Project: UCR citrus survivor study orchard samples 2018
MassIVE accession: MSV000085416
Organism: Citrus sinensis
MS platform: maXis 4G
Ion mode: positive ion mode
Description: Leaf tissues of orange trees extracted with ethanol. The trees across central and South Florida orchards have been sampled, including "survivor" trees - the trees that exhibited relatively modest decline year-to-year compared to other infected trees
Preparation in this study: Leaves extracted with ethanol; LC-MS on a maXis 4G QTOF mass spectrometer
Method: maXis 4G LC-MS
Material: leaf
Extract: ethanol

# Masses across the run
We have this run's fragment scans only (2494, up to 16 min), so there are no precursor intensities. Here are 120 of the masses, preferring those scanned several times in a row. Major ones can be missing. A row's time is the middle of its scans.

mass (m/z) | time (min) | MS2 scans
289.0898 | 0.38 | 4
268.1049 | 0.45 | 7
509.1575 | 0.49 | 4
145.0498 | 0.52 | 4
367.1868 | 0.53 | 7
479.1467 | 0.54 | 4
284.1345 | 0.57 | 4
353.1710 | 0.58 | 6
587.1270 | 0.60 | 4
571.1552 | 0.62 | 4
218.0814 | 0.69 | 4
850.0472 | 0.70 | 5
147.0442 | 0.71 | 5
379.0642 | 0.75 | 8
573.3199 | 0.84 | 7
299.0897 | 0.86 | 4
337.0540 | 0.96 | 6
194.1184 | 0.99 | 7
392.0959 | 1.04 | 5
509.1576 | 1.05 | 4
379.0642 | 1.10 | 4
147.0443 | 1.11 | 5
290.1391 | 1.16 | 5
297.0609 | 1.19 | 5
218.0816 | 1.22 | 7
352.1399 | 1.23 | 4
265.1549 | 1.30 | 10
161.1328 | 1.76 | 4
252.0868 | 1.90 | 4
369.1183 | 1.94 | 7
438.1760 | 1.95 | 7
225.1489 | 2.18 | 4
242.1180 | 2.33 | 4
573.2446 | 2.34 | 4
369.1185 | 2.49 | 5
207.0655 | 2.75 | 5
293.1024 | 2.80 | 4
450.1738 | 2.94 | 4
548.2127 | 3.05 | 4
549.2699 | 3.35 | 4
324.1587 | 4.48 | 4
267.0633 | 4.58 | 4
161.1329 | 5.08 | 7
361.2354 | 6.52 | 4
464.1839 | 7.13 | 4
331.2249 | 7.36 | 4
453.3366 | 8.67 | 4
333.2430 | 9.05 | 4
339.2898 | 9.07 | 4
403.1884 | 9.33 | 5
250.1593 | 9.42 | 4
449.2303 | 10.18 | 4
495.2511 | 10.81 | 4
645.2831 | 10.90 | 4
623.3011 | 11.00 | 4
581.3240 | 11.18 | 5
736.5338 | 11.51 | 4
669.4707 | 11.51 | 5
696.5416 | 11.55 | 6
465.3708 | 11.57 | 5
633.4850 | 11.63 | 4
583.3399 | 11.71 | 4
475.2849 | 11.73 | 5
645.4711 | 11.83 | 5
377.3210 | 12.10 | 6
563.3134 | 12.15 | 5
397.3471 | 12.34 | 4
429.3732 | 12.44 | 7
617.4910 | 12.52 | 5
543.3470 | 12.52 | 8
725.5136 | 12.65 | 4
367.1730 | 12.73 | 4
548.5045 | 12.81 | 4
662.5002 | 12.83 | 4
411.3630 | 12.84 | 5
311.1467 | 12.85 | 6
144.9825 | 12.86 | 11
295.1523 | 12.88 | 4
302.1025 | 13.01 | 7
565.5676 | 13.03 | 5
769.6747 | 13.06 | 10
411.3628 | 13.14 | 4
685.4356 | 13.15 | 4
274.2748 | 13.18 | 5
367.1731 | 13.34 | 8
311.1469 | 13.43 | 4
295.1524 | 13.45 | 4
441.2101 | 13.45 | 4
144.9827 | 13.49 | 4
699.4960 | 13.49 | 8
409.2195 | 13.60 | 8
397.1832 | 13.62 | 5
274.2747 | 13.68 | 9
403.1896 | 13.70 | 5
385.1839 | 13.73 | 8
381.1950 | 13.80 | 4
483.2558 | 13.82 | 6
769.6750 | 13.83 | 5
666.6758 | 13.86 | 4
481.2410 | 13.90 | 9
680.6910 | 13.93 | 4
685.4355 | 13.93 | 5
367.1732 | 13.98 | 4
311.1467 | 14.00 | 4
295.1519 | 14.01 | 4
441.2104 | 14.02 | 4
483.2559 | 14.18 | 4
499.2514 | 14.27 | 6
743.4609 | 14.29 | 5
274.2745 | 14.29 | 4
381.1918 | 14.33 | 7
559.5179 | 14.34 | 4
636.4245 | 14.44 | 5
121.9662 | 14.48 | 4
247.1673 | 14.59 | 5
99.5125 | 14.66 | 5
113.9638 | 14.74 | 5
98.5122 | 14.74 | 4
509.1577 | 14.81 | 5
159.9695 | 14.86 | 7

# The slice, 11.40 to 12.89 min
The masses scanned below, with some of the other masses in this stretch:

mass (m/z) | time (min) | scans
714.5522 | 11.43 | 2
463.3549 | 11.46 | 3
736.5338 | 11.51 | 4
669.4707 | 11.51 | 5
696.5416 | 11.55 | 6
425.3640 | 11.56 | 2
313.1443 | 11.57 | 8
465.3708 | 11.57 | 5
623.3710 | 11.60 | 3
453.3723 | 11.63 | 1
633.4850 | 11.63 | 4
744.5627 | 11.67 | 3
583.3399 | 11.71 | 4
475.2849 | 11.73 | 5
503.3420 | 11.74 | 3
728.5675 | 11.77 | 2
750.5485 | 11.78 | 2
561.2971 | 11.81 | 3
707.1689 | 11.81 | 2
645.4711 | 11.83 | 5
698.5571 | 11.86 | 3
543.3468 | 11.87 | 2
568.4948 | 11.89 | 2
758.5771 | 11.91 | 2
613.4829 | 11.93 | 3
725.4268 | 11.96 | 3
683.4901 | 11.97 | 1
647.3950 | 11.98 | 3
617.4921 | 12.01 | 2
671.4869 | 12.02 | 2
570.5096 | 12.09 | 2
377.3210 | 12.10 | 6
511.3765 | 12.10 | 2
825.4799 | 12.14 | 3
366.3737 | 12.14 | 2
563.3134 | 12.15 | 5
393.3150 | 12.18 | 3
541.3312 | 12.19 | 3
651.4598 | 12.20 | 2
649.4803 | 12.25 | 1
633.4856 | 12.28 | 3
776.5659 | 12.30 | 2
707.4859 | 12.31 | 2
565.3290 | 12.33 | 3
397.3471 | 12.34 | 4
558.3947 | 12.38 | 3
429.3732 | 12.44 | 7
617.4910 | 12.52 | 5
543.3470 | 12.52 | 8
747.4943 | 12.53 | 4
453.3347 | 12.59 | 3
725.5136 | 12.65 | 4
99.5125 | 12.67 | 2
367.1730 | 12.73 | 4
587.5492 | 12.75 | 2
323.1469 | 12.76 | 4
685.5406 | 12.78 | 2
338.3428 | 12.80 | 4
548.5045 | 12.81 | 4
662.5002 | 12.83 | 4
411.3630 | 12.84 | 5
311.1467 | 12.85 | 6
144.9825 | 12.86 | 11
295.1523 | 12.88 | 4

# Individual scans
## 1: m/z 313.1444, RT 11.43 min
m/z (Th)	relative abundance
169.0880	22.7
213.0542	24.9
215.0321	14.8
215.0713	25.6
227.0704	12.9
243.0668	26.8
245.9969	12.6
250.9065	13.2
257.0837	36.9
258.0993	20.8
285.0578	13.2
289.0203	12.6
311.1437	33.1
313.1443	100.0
Tentative composition C19H21O4+. This scan alone may not settle the call.

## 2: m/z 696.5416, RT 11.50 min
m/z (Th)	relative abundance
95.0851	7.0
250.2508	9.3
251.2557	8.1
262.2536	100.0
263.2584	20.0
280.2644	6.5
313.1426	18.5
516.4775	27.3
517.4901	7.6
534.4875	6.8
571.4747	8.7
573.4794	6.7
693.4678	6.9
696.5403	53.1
Likely the lipid HexCer 34:3;O2 (C40H73NO8, [M+H]+). (p = 0.75).
Annotated peaks:
  95.0851 C7H11+
  262.2536 C18H32N+
  280.2644 C18H34NO+
  313.1426 C19H21O4+
  516.4775 C34H62NO2+
  534.4875 C34H64NO3+
  571.4747 C37H63O4+
  696.5403 C40H74NO8+ (precursor)

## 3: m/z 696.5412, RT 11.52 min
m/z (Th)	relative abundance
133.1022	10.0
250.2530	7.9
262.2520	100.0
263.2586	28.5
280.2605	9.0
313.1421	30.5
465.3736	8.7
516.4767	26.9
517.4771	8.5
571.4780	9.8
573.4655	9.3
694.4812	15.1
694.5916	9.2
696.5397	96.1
Ion C40H74NO8+, likely [M+H]+ of C40H73NO8; structure open.

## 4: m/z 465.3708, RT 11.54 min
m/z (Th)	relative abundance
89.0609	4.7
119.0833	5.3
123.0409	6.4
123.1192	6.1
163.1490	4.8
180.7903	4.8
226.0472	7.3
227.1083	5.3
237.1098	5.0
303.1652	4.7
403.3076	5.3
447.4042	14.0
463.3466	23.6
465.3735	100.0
Tentative composition C30H50NaO2+.

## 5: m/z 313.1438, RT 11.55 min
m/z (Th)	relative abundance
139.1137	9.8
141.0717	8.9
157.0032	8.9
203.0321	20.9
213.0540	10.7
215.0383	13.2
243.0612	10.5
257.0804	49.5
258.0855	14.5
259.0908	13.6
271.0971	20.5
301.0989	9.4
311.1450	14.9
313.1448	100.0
Ion C19H21O4+, likely [M+H]+ of C19H20O4; structure open.

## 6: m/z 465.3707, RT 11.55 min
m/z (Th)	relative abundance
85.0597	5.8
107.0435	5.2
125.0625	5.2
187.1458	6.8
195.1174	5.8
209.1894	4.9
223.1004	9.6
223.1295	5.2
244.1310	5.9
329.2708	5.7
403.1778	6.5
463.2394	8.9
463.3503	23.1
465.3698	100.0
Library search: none. No formula scored well.

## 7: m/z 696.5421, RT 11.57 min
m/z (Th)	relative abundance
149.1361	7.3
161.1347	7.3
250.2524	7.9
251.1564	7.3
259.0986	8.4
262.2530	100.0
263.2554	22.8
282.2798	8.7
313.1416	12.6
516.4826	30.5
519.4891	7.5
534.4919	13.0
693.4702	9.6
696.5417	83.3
Composition C40H74NO8+; not identified further. (p = 0.99). Likely class: Sphingolipids.
Annotated peaks:
  250.2524 C17H32N+
  262.2530 C18H32N+
  282.2798 C18H36NO+
  696.5417 C40H74NO8+ (precursor)

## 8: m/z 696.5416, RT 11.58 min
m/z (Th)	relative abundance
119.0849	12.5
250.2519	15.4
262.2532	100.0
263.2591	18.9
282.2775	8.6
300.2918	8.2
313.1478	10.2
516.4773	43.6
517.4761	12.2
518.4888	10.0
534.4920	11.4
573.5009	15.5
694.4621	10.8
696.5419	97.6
Ion C40H74NO8+, likely [M+H]+ of C40H73NO8; structure open. (p = 0.99). Likely class: Sphingolipids.
Annotated peaks:
  119.0849 C9H11+
  262.2532 C18H32N+
  516.4773 C34H62NO2+
  517.4761 C38H61+
  696.5419 C40H74NO8+ (precursor)

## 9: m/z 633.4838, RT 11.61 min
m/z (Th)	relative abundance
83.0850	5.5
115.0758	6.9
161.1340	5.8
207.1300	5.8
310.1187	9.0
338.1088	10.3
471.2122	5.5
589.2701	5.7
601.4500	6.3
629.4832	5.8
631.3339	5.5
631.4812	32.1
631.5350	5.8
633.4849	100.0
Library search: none. No formula scored well. Low-mass fragments fit 115.0758 C6H11O2+.

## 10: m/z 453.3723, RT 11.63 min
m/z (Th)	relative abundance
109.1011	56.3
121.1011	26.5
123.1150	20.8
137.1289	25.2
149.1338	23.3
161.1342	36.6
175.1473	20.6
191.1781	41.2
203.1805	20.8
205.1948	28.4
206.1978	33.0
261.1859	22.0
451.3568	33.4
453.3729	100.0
Tentative composition C31H49O2+.

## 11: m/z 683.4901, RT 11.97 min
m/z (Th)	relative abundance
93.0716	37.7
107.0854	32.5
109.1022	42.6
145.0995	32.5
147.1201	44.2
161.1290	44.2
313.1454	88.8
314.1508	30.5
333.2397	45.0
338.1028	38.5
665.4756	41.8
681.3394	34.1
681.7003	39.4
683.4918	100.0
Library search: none. No formula scored well. Low-mass fragments fit 161.1290 C7H17N2O2+, 107.0854 C8H11+.

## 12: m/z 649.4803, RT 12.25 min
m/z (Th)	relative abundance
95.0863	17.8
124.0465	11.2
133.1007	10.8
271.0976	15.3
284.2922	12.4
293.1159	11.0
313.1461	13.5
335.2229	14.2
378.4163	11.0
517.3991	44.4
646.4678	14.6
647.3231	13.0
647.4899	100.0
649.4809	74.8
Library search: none. No formula scored well. Low-mass fragments fit 133.1007 C10H13+.

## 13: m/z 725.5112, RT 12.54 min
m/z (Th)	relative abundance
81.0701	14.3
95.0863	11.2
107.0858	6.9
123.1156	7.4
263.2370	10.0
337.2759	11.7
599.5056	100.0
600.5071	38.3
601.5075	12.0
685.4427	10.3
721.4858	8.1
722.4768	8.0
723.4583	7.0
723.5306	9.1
Ion C41H74O8P+, likely [M+H]+ of C41H73O8P; structure open. (p = 0.96). Likely class: Glycerophospholipids.
Annotated peaks:
  81.0701 C6H9+
  95.0863 C7H11+
  107.0858 C8H11+
  263.2370 C18H31O+
  599.5056 C39H67O4+
Structure candidates for C41H73O8P [M+H]+, most likely first:
  CCCCCC=CCC=CCCCCCCCC(=O)OCC(COP(=O)(O)OCC)OC(=O)CCCCCCCC=CCC=CCCCCC (0.21)
  CCC=CCC=CCC=CCCCCCC(=O)OC(COC(=O)CCCCCCCCCC=CCCCCCCCC)COP(=O)(O)OCC (0.07)
  CCCC=CCC=CCCCCCCCC(=O)OCC(COP(=O)(O)OCC)OC(=O)CCCCCCCCCC=CCC=CCCCCC (0.03)
  something else (0.69)

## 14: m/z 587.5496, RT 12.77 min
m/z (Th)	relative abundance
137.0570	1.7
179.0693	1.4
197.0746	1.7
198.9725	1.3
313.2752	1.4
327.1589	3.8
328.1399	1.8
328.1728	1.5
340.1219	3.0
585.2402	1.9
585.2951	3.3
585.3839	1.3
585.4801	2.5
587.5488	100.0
Tentative composition C36H72N2NaO2+. Another ion of the same compound would help confirm this.

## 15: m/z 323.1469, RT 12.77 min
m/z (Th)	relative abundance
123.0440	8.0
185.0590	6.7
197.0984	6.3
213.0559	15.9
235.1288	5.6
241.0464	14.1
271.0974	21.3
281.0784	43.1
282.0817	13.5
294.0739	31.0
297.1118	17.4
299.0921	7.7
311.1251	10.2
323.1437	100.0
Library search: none. No formula scored well. Low-mass fragments fit 123.0440 C7H7O2+.

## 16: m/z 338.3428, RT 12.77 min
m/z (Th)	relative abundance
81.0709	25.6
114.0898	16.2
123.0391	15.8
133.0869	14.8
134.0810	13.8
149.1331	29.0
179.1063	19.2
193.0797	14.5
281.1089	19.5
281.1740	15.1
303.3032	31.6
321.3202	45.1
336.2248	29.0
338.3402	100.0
Composition C22H44NO+; not identified further. This scan alone may not settle the call. Some main peaks are unassigned, so the spectrum may be mixed.

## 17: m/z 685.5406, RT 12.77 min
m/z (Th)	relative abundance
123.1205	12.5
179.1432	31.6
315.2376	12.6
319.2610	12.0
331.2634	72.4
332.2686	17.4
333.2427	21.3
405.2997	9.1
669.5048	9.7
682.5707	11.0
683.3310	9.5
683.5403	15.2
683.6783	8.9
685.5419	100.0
Tentative composition C43H73O6+.

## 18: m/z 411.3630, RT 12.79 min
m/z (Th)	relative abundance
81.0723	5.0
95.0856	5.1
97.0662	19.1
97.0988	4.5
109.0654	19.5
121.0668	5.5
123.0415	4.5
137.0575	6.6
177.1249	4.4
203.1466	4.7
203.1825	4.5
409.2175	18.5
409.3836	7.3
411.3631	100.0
Tentative composition C29H47O+.

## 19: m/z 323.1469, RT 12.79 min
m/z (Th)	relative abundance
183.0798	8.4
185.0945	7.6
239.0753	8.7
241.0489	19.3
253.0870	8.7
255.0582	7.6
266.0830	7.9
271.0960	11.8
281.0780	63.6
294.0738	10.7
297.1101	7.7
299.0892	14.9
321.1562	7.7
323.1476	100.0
Tentative composition C15H24NaO6+. This spectrum alone may not be enough to confirm it.

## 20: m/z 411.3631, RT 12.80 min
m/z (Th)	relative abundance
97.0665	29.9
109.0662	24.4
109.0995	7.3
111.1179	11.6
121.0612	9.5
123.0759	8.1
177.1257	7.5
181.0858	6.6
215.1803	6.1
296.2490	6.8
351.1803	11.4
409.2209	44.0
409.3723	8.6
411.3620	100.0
Composition C29H47O+; not identified further. This scan alone may not settle the call.

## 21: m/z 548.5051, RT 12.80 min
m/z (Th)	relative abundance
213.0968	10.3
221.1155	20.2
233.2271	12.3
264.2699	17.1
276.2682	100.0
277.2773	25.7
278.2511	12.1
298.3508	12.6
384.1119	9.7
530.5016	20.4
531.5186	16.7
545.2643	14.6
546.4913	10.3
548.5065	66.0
Likely the lipid Cer 35:3;O2 (C35H65NO3, [M+H]+). (p = 0.75).
Annotated peaks:
  233.2271 C17H29+
  276.2682 C19H34N+
  548.5065 C35H66NO3+ (precursor)

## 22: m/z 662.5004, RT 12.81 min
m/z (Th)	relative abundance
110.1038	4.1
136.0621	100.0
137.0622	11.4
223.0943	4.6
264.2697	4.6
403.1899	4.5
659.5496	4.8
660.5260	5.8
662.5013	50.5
Ion C40H64N5O3+, likely [M+H]+ of C40H63N5O3; structure open. (p = 0.75).
Annotated peaks:
  136.0621 C5H6N5+
  264.2697 C18H34N+
  662.5013 C40H64N5O3+ (precursor)
Structure candidates for C40H63N5O3 [M+H]+, most likely first:
  adenosylhopane, CC(CCC1OC(n2cnc3c(N)ncnc32)C(O)C1O)C1CCC2(C)C1CCC1(C)C2CCC2C3(C)CCCC(C)(C)C3CCC21C (0.38)
  CC(CCC1OC(n2cnc3c(N)ncnc32)C(O)C1O)C1CC2CCC3(C)C(CCC4C5(C)CCCC(C)(C)C5CCC43C)C2(C)C1 (0.18)
  something else (0.44)

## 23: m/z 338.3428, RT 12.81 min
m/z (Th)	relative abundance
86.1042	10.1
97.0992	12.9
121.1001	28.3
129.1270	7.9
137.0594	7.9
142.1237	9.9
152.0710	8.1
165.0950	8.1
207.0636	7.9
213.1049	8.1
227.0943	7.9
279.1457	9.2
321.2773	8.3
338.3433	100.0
Tentative composition C22H44NO+. This scan alone may not settle the call.

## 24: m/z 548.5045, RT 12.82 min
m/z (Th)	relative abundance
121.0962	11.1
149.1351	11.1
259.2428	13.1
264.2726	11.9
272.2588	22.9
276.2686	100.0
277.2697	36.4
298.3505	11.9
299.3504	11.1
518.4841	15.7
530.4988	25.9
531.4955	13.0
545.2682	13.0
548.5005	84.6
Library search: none. No formula scored well.

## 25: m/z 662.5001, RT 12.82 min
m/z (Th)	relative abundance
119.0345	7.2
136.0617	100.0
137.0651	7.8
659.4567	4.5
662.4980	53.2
Ion C40H64N5O3+, likely [M+H]+ of C40H63N5O3; structure open. This scan alone may not settle the call. (p = 0.70).
Annotated peaks:
  119.0345 C5H3N4+
  136.0617 C5H6N5+
  662.4980 C40H64N5O3+ (precursor)
Structure candidates for C40H63N5O3 [M+H]+, most likely first:
  adenosylhopane, CC(CCC1OC(n2cnc3c(N)ncnc32)C(O)C1O)C1CCC2(C)C1CCC1(C)C2CCC2C3(C)CCCC(C)(C)C3CCC21C (0.24)
  CC(CCC1OC(n2cnc3c(N)ncnc32)C(O)C1O)C1CC2CCC3(C)C(CCC4C5(C)CCCC(C)(C)C5CCC43C)C2(C)C1 (0.15)
  something else (0.61)

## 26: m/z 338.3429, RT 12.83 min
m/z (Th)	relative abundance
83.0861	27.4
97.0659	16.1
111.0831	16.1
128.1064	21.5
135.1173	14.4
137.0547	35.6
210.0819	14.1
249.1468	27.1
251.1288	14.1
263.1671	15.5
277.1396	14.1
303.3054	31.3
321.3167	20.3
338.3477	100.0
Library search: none. No formula scored well. Losses from the precursor: NH3 to 321.3167, H2O + NH3 to 303.3054. Low-mass fragments fit 135.1173 C10H15+, 83.0861 C6H11+.

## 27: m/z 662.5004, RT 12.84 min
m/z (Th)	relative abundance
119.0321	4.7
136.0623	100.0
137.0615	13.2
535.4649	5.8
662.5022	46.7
Ion C40H64N5O3+, likely [M+H]+ of C40H63N5O3; structure open. This scan alone may not settle the call. (p = 0.70).
Annotated peaks:
  136.0623 C5H6N5+
  662.5022 C40H64N5O3+ (precursor)
Structure candidates for C40H63N5O3 [M+H]+, most likely first:
  adenosylhopane, CC(CCC1OC(n2cnc3c(N)ncnc32)C(O)C1O)C1CCC2(C)C1CCC1(C)C2CCC2C3(C)CCCC(C)(C)C3CCC21C (0.24)
  CC(CCC1OC(n2cnc3c(N)ncnc32)C(O)C1O)C1CC2CCC3(C)C(CCC4C5(C)CCCC(C)(C)C5CCC43C)C2(C)C1 (0.15)
  something else (0.61)

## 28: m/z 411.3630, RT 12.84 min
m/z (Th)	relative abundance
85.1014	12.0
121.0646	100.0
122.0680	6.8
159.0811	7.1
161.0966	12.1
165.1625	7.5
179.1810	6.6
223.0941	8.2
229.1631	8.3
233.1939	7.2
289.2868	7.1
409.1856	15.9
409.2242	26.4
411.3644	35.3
Tentative composition C29H47O+. (p = 0.58).
Annotated peaks:
  85.1014 C6H13+
  121.0646 C8H9O+
  159.0811 C11H11O+
  161.0966 C11H13O+
  411.3644 C29H47O+ (precursor)
Structure candidates for C29H46O [M+H]+, most likely first:
  CCC(CCC(C)C1CCC2C3CC(=O)C4=CC=CCC4(C)C3CCC12C)C(C)C (0.09)
  4-[4-[4-(4-pentylcyclohexyl)cyclohexyl]cyclohexyl]phenol, CCCCCC1CCC(C2CCC(C3CCC(c4ccc(O)cc4)CC3)CC2)CC1 (0.07)
  stigmast-1,4-dien-3-one, CCC(CCC(C)C1CCC2C3CCC4=CC(=O)C=CC4(C)C3CCC12C)C(C)C (0.06)
  CCCCCCC1CCC2CC(C3CCC(c4ccc(OC)cc4)CC3)CCC2C1 (0.04)
  CCCCC1CCC(CCC2CCC3CC(c4ccc(OC)cc4)CCC3C2)CC1 (0.03)
  something else (0.71)

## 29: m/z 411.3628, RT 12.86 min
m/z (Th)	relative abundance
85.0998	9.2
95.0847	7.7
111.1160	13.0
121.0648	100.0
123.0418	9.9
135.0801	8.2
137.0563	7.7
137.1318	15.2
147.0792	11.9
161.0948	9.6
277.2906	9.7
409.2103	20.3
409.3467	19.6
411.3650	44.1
Tentative composition C29H47O+. (p = 0.85).
Annotated peaks:
  95.0847 C7H11+
  111.1160 C8H15+
  121.0648 C8H9O+
  135.0801 C9H11O+
  137.1318 C10H17+
  411.3650 C29H47O+ (precursor)

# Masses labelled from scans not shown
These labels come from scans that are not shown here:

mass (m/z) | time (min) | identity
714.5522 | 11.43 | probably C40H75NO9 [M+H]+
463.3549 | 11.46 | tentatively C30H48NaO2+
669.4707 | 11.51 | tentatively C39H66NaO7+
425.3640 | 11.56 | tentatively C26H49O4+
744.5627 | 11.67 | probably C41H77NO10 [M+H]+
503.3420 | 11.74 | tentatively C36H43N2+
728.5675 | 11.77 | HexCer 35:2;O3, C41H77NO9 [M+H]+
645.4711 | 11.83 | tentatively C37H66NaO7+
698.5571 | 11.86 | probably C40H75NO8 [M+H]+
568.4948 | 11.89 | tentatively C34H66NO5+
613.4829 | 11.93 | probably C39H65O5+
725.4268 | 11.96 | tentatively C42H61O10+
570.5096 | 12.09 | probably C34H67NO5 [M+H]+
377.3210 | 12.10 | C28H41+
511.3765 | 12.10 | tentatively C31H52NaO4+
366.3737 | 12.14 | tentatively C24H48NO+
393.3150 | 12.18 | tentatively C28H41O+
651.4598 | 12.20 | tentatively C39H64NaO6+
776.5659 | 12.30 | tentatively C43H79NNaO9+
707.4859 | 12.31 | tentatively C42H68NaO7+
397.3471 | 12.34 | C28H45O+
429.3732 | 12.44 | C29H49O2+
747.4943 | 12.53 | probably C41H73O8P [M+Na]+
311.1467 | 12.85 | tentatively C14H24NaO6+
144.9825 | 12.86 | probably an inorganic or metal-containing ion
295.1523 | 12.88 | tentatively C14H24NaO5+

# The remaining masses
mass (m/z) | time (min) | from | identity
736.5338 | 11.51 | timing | probably [M+Na]+ of the molecule that gives 714.5522 (C40H75NO9)
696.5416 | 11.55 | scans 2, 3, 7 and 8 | likely HexCer 34:3;O2, C40H73NO8 [M+H]+
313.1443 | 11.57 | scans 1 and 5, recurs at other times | probably C19H20O4 [M+H]+ (perhaps background, or a peak's tail)
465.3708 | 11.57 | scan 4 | tentatively C30H50NaO2+
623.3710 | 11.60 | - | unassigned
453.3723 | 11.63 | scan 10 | tentatively C31H49O2+
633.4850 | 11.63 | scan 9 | unassigned
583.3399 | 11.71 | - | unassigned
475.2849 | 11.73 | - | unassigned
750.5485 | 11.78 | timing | probably [M+Na]+ of the molecule that gives 728.5675 (HexCer 35:2;O3)
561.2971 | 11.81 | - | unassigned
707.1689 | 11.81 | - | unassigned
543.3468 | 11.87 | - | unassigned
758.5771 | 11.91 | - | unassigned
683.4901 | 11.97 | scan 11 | unassigned
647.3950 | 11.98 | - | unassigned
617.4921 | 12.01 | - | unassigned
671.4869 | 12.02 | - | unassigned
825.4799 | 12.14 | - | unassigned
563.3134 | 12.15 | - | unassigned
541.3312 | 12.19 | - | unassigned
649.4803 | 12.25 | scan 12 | unassigned
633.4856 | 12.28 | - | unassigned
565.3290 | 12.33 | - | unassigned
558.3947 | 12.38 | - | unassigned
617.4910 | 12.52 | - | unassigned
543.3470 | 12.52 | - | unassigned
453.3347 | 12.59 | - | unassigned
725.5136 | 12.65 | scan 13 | probably C41H73O8P [M+H]+
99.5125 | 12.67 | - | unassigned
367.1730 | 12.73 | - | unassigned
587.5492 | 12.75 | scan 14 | tentatively C36H72N2NaO2+
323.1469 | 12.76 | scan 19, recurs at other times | tentatively C15H24NaO6+ (perhaps background, or a peak's tail)
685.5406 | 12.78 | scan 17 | tentatively C43H73O6+
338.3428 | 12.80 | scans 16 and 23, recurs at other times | probably C22H44NO+ (the spectrum may be mixed) (perhaps background, or a peak's tail)
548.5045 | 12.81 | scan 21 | likely Cer 35:3;O2, C35H65NO3 [M+H]+
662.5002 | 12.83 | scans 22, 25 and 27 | probably C40H63N5O3 [M+H]+
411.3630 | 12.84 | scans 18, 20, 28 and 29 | tentatively C29H47O+

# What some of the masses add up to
- At 11.43 min, 2 masses probably come from one molecule, C40H75NO9: 714.5522 [M+H]+ and 736.5338 [M+Na]+.
- At 11.77 min, 2 masses probably come from one molecule, HexCer 35:2;O3 (C41H77NO9): 728.5675 [M+H]+ and 750.5485 [M+Na]+.